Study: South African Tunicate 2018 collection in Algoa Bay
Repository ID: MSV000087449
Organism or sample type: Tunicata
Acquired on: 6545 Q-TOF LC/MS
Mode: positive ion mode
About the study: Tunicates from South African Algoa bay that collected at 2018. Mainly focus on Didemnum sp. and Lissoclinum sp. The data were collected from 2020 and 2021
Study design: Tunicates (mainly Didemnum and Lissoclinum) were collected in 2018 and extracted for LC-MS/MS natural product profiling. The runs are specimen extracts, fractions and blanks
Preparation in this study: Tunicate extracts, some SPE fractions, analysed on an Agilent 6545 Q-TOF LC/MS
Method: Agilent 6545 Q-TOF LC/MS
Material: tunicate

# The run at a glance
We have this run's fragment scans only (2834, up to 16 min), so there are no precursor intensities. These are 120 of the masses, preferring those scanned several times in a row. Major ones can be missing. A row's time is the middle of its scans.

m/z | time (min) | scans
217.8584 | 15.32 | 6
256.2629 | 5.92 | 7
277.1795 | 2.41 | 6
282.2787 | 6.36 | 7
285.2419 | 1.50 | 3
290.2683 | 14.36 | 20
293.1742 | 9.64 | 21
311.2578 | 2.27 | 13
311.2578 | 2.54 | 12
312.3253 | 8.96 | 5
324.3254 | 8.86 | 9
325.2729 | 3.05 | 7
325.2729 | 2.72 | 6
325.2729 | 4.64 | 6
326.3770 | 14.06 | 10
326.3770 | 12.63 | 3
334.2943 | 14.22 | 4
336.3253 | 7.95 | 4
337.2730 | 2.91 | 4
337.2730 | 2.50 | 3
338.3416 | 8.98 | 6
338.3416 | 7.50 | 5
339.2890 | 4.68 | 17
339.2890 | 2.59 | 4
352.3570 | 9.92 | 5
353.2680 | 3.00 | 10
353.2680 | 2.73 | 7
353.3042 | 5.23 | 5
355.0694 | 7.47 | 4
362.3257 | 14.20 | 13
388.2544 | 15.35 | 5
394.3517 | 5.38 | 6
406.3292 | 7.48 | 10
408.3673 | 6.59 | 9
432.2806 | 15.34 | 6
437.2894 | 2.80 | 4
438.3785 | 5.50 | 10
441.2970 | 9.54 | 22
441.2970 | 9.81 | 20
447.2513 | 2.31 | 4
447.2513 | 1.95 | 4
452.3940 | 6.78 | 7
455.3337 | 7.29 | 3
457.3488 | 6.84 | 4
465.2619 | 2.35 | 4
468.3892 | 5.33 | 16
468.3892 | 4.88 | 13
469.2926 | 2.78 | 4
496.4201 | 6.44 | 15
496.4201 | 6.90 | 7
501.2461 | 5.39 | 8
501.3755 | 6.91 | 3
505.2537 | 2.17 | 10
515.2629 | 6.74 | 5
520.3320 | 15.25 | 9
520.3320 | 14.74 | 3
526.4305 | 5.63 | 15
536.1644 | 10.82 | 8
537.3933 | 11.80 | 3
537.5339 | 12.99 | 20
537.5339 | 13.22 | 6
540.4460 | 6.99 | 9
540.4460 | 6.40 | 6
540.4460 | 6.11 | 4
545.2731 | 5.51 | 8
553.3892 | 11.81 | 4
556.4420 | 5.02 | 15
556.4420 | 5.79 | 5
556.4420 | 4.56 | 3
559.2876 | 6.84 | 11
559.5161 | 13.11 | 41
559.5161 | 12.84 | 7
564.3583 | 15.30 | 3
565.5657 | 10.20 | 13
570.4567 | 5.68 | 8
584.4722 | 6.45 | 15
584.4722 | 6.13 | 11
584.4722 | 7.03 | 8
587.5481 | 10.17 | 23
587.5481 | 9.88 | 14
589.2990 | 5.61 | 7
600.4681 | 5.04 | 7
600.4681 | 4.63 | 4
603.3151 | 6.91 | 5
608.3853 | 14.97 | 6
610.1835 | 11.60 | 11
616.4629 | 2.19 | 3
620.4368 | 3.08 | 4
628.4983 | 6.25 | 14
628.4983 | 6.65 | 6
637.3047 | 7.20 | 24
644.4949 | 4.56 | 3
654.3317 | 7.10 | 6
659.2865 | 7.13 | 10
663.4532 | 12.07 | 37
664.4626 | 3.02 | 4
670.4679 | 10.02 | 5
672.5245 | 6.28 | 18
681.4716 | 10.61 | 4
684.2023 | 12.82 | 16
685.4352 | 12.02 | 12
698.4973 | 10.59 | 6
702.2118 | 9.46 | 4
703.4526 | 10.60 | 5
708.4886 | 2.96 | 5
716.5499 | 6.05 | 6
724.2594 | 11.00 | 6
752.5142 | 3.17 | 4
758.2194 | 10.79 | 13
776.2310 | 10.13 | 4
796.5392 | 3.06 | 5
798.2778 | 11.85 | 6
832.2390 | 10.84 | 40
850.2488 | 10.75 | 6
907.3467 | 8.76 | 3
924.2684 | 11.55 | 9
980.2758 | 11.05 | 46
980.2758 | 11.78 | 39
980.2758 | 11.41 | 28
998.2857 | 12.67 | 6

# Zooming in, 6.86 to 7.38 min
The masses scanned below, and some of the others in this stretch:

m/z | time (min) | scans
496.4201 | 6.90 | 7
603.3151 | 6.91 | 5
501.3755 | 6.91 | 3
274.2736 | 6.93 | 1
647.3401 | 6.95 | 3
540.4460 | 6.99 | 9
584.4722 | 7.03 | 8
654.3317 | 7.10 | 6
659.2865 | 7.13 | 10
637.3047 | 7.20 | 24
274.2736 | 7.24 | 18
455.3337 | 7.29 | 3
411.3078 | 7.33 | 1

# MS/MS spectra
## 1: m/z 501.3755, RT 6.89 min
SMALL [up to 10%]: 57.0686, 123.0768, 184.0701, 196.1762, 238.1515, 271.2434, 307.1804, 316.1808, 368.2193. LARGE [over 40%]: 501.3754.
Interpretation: Not annotated.

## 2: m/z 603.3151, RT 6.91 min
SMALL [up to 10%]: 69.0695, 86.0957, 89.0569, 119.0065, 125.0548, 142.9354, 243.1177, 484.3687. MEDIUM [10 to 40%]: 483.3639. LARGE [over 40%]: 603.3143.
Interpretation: By mass alone: 86.0957 C5H12N+, 69.0695 C5H9+.

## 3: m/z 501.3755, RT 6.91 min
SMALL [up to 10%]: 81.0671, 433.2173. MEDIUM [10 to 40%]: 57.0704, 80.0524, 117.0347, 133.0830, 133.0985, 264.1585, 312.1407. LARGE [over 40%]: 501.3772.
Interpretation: Ion formula probably C26H54NaO7+. This ion alone may not settle the call.

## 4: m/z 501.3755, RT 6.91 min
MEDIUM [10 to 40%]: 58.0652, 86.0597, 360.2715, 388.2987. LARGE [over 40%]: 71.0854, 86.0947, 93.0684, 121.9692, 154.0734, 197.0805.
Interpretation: By mass alone: 86.0597 C4H8NO+, 71.0854 C5H11+, 58.0652 C3H8N+.

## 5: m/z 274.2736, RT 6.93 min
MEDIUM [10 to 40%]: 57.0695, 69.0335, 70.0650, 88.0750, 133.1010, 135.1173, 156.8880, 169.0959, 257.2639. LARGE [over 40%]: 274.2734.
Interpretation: Tentatively Lauryldiethanolamine, CCCCCCCCCCCCN(CCO)CCO or a related isomer (C16H35NO2, [M+H]+).

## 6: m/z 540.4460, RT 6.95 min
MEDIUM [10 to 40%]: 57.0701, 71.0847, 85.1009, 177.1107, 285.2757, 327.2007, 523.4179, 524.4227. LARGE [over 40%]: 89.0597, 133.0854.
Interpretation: Tentatively CCCCCCCCCCCCCCOCCOCCOCCOCCOCCOCCOCCO or a related isomer (C28H58O8, [M+NH4]+). Estimated probability 0.52.
Ranked candidates for C28H58O8 [M+NH4]+:
- 0.31 CCCCCCCCCCCCCCOCCOCCOCCOCCOCCOCCOCCO
- 0.69 other
Peak formulas, by exact mass:
- 523.4179 = C28H59O8+ loss of NH3
- 327.2007 = C14H31O8+
- 85.1009 = C6H13+
- 71.0847 = C5H11+
- 57.0701 = C4H9+

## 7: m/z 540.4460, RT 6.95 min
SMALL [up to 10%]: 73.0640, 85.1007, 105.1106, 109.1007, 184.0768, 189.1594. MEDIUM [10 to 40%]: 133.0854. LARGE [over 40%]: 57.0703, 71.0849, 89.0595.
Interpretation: Tentatively CCCCCCCCCCCCCCOCCOCCOCCOCCOCCOCCOCCO or a related isomer (C28H58O8, [M+NH4]+). Estimated probability 0.52.
Ranked candidates for C28H58O8 [M+NH4]+:
- 0.30 CCCCCCCCCCCCCCOCCOCCOCCOCCOCCOCCOCCO
- 0.70 other
Peak formulas, by exact mass:
- 109.1007 = C8H13+
- 85.1007 = C6H13+
- 73.0640 = C4H9O+
- 71.0849 = C5H11+
- 57.0703 = C4H9+

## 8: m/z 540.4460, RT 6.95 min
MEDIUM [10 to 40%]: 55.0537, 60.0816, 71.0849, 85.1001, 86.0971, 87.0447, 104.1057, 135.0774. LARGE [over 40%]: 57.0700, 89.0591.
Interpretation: Ion formula probably C28H62NO8+. Estimated probability 0.74.
Peak formulas, by exact mass:
- 87.0447 = C4H7O2+
- 71.0849 = C5H11+
- 57.0700 = C4H9+
- 55.0537 = C4H7+

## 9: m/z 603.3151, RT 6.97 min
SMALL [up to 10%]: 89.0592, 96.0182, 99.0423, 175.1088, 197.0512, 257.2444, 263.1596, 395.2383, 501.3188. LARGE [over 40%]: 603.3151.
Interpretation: By mass alone: 89.0592 C4H9O2+.

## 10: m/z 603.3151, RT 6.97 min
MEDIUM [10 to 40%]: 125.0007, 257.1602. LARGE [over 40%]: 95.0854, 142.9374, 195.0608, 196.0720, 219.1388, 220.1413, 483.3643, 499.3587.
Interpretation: By mass alone: 95.0854 C7H11+.

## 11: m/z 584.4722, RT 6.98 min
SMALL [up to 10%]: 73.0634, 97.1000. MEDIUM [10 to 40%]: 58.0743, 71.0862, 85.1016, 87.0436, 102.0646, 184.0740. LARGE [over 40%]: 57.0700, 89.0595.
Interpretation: Tentatively CCCCCCCCCCCCCCOCCOCCOCCOCCOCCOCCOCCOCCO or a related isomer (C30H62O9, [M+NH4]+). Estimated probability 0.54. Likely class: Organooxygen compounds.
Peak formulas, by exact mass:
- 89.0595 = C4H9O2+
- 87.0436 = C4H7O2+
- 85.1016 = C6H13+
- 71.0862 = C5H11+
- 57.0700 = C4H9+

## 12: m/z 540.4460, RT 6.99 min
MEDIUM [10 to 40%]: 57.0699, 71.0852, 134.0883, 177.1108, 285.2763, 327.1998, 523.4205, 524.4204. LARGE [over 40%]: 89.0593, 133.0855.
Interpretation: Likely formula C28H58O8 ([M+NH4]+, ion C28H62NO8+). Estimated probability 0.78. Likely class: Organooxygen compounds.
Ranked candidates for C28H58O8 [M+NH4]+:
- 0.38 CCCCCCCCCCCCCCOCCOCCOCCOCCOCCOCCOCCO
- 0.13 CCCCCCCCOCCOCCOCCOCCOCCOCCOCCOCCCCCC
- 0.49 other
Peak formulas, by exact mass:
- 523.4205 = C28H59O8+ loss of NH3
- 327.1998 = C14H31O8+
- 71.0852 = C5H11+
- 57.0699 = C4H9+

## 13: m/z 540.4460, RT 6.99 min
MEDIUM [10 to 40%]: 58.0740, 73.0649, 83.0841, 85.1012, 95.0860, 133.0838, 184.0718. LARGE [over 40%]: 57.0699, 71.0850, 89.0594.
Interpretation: Tentatively CCCCCCCCCCCCCCOCCOCCOCCOCCOCCOCCOCCO or a related isomer (C28H58O8, [M+NH4]+). Estimated probability 0.69. Likely class: Organooxygen compounds.
Peak formulas, by exact mass:
- 95.0860 = C7H11+
- 85.1012 = C6H13+
- 73.0649 = C4H9O+
- 71.0850 = C5H11+
- 57.0699 = C4H9+

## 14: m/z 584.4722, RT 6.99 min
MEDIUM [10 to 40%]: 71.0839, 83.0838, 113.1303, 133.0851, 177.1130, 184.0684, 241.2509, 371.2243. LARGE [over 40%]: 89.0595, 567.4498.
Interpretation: Likely formula C30H62O9 ([M+NH4]+, ion C30H66NO9+).

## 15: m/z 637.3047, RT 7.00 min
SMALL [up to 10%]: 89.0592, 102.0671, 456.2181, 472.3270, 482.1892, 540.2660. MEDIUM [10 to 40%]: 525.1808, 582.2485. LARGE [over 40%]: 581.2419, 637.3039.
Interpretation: Ion formula probably C23H46N6NaO13+. This scan alone may not settle the call.

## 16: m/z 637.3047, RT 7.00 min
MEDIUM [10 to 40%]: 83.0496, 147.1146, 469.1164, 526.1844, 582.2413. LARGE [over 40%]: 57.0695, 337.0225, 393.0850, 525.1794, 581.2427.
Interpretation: Likely formula C33H50O8P2 ([M+H]+, ion C33H51O8P2+). Estimated probability 0.75.
Ranked candidates for C33H50O8P2 [M+H]+:
- 0.48 CC(C)(C)c1ccc(OP2(=O)OCC3(CO2)COP(=O)(Oc2ccc(C(C)(C)C)cc2C(C)(C)C)OC3)c(C(C)(C)C)c1
- 0.52 other
Peak formulas, by exact mass:
- 581.2427 = C29H43O8P2+ loss of C4H8
- 525.1794 = C25H35O8P2+
- 469.1164 = C21H27O8P2+
- 393.0850 = C15H23O8P2+
- 337.0225 = C11H15O8P2+
- 83.0496 = C5H7O+
- 57.0695 = C4H9+

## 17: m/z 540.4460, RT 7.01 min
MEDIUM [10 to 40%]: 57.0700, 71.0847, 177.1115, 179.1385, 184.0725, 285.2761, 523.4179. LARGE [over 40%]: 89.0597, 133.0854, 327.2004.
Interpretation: Likely formula C28H58O8 ([M+NH4]+, ion C28H62NO8+). Estimated probability 0.74. Likely class: Organooxygen compounds.
Ranked candidates for C28H58O8 [M+NH4]+:
- 0.38 CCCCCCCCCCCCCCOCCOCCOCCOCCOCCOCCOCCO
- 0.11 CCCCCCCOCCOCCOCCOCCOCCOCCOCCOCCCCCCC
- 0.51 other
Peak formulas, by exact mass:
- 523.4179 = C28H59O8+ loss of NH3
- 327.2004 = C14H31O8+
- 71.0847 = C5H11+
- 57.0700 = C4H9+

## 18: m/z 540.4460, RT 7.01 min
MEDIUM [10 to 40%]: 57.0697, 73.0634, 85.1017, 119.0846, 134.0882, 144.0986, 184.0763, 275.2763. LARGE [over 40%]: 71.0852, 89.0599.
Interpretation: Likely formula C28H58O8 ([M+NH4]+, ion C28H62NO8+). Estimated probability 0.74.
Ranked candidates for C28H58O8 [M+NH4]+:
- 0.38 CCCCCCCCCCCCCCOCCOCCOCCOCCOCCOCCOCCO
- 0.05 CCCCCCCOCCOCCOCCOCCOCCOCCOCCOCCCCCCC
- 0.05 CCCCCCCCOCCOCCOCCOCCOCCOCCOCCOCCCCCC
- 0.52 other
Peak formulas, by exact mass:
- 119.0846 = C9H11+
- 85.1017 = C6H13+
- 71.0852 = C5H11+
- 57.0697 = C4H9+

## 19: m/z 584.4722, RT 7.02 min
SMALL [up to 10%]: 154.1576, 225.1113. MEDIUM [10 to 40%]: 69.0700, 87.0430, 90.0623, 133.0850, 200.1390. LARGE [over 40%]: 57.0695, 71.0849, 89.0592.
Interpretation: Likely formula C30H62O9 ([M+NH4]+, ion C30H66NO9+). Estimated probability 0.74. Likely class: Organooxygen compounds.
Ranked candidates for C30H62O9 [M+NH4]+:
- 0.45 CCCCCCCCCCCCCCOCCOCCOCCOCCOCCOCCOCCOCCO
- 0.05 CCCCCCCCOCCOCCOCCOCCOCCOCCOCCOCCOCCCCCC
- 0.04 CCCCCCCOCCOCCOCCOCCOCCOCCOCCOCCOCCCCCCC
- 0.03 CCCCCCCCCCOCCOCCOCCOCCOCCOCCOCCOCCOCCCC
- 0.43 other
Peak formulas, by exact mass:
- 225.1113 = C12H17O4+
- 133.0850 = C6H13O3+
- 89.0592 = C4H9O2+
- 71.0849 = C5H11+
- 69.0700 = C5H9+
- 57.0695 = C4H9+

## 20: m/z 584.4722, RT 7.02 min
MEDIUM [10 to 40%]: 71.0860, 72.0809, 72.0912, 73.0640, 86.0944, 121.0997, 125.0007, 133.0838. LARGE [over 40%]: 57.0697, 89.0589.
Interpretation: Tentatively CCCCCCCCCCCCCCOCCOCCOCCOCCOCCOCCOCCOCCO or a related isomer (C30H62O9, [M+NH4]+). Estimated probability 0.57. Likely class: Organooxygen compounds.
Peak formulas, by exact mass:
- 89.0589 = C4H9O2+
- 73.0640 = C4H9O+
- 71.0860 = C5H11+
- 57.0697 = C4H9+

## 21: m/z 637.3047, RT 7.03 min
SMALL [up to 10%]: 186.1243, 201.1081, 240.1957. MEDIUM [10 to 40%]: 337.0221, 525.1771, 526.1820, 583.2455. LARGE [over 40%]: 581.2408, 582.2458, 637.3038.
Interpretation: Ion formula probably C23H46N6NaO13+. This scan alone may not settle the call. Estimated probability 0.74.
Peak formulas, by exact mass:
- 637.3038 = C23H46N6NaO13+ (precursor)
- 581.2408 = C19H38N6NaO13+ loss of C4H8
- 525.1771 = C15H30N6NaO13+
- 240.1957 = C14H26NO2+

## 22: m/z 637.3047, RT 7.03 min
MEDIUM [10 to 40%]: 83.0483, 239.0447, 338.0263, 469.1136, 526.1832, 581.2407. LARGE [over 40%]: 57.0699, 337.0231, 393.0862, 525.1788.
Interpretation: Ion formula probably C33H51O8P2+. Estimated probability 0.80.
Peak formulas, by exact mass:
- 581.2407 = C29H43O8P2+ loss of C4H8
- 525.1788 = C25H35O8P2+
- 393.0862 = C15H23O8P2+
- 337.0231 = C11H15O8P2+
- 239.0447 = C4H17O7P2+
- 83.0483 = C5H7O+
- 57.0699 = C4H9+

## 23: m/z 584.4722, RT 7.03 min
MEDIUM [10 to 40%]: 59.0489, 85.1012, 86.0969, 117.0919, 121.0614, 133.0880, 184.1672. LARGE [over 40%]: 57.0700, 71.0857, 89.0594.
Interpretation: Ion formula probably C30H66NO9+. Estimated probability 0.74. Likely class: Organooxygen compounds.
Peak formulas, by exact mass:
- 117.0919 = C6H13O2+
- 89.0594 = C4H9O2+
- 85.1012 = C6H13+
- 71.0857 = C5H11+
- 59.0489 = C3H7O+
- 57.0700 = C4H9+

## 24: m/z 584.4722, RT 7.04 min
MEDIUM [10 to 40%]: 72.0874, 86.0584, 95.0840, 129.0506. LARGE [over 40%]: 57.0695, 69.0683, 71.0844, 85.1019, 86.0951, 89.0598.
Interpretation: Likely formula C30H62O9 ([M+NH4]+, ion C30H66NO9+).

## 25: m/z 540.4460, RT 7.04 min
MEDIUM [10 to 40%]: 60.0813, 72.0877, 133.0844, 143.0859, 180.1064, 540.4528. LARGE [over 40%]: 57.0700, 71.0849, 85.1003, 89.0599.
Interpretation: Likely formula C28H58O8 ([M+NH4]+, ion C28H62NO8+). Estimated probability 0.74. Likely class: Organooxygen compounds.
Ranked candidates for C28H58O8 [M+NH4]+:
- 0.45 CCCCCCCCCCCCCCOCCOCCOCCOCCOCCOCCOCCO
- 0.08 CCCCCCCCCCOCCOCCOCCOCCOCCOCCOCCOCCCC
- 0.47 other
Peak formulas, by exact mass:
- 540.4528 = C28H62NO8+ (precursor)
- 143.0859 = C11H11+
- 85.1003 = C6H13+
- 71.0849 = C5H11+
- 57.0700 = C4H9+

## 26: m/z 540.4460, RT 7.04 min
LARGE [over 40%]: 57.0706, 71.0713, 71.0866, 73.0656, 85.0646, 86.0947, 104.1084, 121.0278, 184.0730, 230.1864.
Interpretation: By mass alone: 73.0656 C4H9O+, 57.0706 C4H9+.

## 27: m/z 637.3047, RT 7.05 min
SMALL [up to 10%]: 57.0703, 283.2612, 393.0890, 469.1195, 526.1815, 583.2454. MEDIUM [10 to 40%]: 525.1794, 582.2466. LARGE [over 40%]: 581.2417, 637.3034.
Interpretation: Ion formula probably C23H46N6NaO13+. This scan alone may not settle the call. Estimated probability 0.78.
Peak formulas, by exact mass:
- 637.3034 = C23H46N6NaO13+ (precursor)
- 581.2417 = C19H38N6NaO13+ loss of C4H8
- 283.2612 = C14H31N6+
- 57.0703 = C4H9+

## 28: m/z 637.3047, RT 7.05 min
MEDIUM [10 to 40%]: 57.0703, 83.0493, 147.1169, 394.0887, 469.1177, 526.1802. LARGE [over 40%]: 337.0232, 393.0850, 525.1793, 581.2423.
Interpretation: Ion formula probably C33H51O8P2+. Estimated probability 0.58.
Peak formulas, by exact mass:
- 581.2423 = C29H43O8P2+ loss of C4H8
- 525.1793 = C25H35O8P2+
- 469.1177 = C21H27O8P2+
- 393.0850 = C15H23O8P2+
- 337.0232 = C11H15O8P2+
- 147.1169 = C11H15+
- 83.0493 = C5H7O+
- 57.0703 = C4H9+

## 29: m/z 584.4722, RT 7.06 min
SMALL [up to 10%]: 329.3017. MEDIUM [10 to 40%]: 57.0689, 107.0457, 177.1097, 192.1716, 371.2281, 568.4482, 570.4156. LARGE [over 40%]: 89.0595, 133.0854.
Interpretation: Likely formula C30H62O9 ([M+NH4]+, ion C30H66NO9+). Estimated probability 0.74.
Ranked candidates for C30H62O9 [M+NH4]+:
- 0.38 CCCCCCCCCCCCCCOCCOCCOCCOCCOCCOCCOCCOCCO
- 0.04 CCCCCCCCOCCOCCOCCOCCOCCOCCOCCOCCOCCCCCC
- 0.58 other
Peak formulas, by exact mass:
- 371.2281 = C16H35O9+
- 133.0854 = C6H13O3+
- 89.0595 = C4H9O2+
- 57.0689 = C4H9+

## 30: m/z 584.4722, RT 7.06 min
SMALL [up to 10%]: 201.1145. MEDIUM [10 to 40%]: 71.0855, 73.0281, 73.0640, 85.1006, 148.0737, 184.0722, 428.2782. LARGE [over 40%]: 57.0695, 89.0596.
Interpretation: By mass alone: 89.0596 C4H9O2+, 85.1006 C6H13+, 73.0281 C3H5O2+, 71.0855 C5H11+, 57.0695 C4H9+.

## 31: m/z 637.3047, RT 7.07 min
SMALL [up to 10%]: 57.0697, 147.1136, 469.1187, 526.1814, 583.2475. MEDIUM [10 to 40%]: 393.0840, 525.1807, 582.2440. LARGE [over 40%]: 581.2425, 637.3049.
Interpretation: Ion formula probably C23H46N6NaO13+. This scan alone may not settle the call.

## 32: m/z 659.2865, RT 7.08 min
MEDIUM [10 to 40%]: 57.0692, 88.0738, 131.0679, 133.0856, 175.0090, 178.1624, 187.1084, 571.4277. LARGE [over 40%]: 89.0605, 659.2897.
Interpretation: Elutes with scan 16, and together they fit one molecule, C33H50O8P2, as [M+H]+ there and [M+Na]+ here. That would make the ion C33H50NaO8P2+.
Peak formulas, by exact mass:
- 659.2897 = C33H50NaO8P2+ (precursor)
- 187.1084 = C11H16NaO+
- 57.0692 = C4H9+

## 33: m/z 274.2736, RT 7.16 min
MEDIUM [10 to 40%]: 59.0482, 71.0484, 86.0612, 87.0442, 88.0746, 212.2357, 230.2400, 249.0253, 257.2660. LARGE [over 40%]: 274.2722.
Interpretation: Ion formula probably C16H36NO2+.

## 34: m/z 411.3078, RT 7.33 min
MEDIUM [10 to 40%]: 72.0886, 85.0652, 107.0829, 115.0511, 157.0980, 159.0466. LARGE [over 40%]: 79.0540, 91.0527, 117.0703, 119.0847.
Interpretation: By mass alone: 119.0847 C9H11+, 117.0703 C9H9+, 85.0652 C5H9O+, 79.0540 C6H7+.

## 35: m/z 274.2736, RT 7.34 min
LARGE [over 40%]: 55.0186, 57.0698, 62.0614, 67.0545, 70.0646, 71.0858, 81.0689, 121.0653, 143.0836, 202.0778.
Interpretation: Composition C16H36NO2+; not identified further. Estimated probability 0.94.
Peak formulas, by exact mass:
- 81.0689 = C6H9+
- 71.0858 = C5H11+
- 70.0646 = C4H8N+
- 67.0545 = C5H7+
- 57.0698 = C4H9+
- 55.0186 = C3H3O+

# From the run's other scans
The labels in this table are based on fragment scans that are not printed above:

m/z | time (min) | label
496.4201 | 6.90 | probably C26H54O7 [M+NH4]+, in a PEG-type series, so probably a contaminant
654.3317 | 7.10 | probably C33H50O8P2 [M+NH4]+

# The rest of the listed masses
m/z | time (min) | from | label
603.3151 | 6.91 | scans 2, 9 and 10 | unassigned
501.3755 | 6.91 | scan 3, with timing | probably [M+Na]+ of the molecule that gives 496.4201 (C26H54O7), in a PEG-type series, so probably a contaminant
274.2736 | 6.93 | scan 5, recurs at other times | tentatively Lauryldiethanolamine or an isomer, C16H35NO2 [M+H]+, usually a lab contaminant (perhaps background, or a peak's tail)
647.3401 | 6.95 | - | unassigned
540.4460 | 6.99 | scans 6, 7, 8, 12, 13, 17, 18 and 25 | tentatively CCCCCCCCCCCCCCOCCOCCOCCOCCOCCOCCOCCO or an isomer, C28H58O8 [M+NH4]+, usually a lab contaminant
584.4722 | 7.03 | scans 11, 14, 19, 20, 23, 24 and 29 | tentatively CCCCCCCCCCCCCCOCCOCCOCCOCCOCCOCCOCCOCCO or an isomer, C30H62O9 [M+NH4]+, usually a lab contaminant
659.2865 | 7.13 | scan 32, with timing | probably [M+Na]+ of the molecule that gives 637.3047 (C33H50O8P2)
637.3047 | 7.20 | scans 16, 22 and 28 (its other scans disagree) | probably C33H50O8P2 [M+H]+
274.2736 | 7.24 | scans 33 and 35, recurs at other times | tentatively C16H36NO2+ (perhaps background, or a peak's tail)
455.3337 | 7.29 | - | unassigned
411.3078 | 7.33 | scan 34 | unassigned

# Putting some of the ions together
- At 6.90 min, 2 masses probably come from one molecule, C26H54O7, in a PEG-type series, so probably a contaminant: 496.4201 [M+NH4]+ and 501.3755 [M+Na]+.
- At 7.20 min, 2 masses probably come from one molecule, C33H50O8P2: 637.3047 [M+H]+ and 659.2865 [M+Na]+.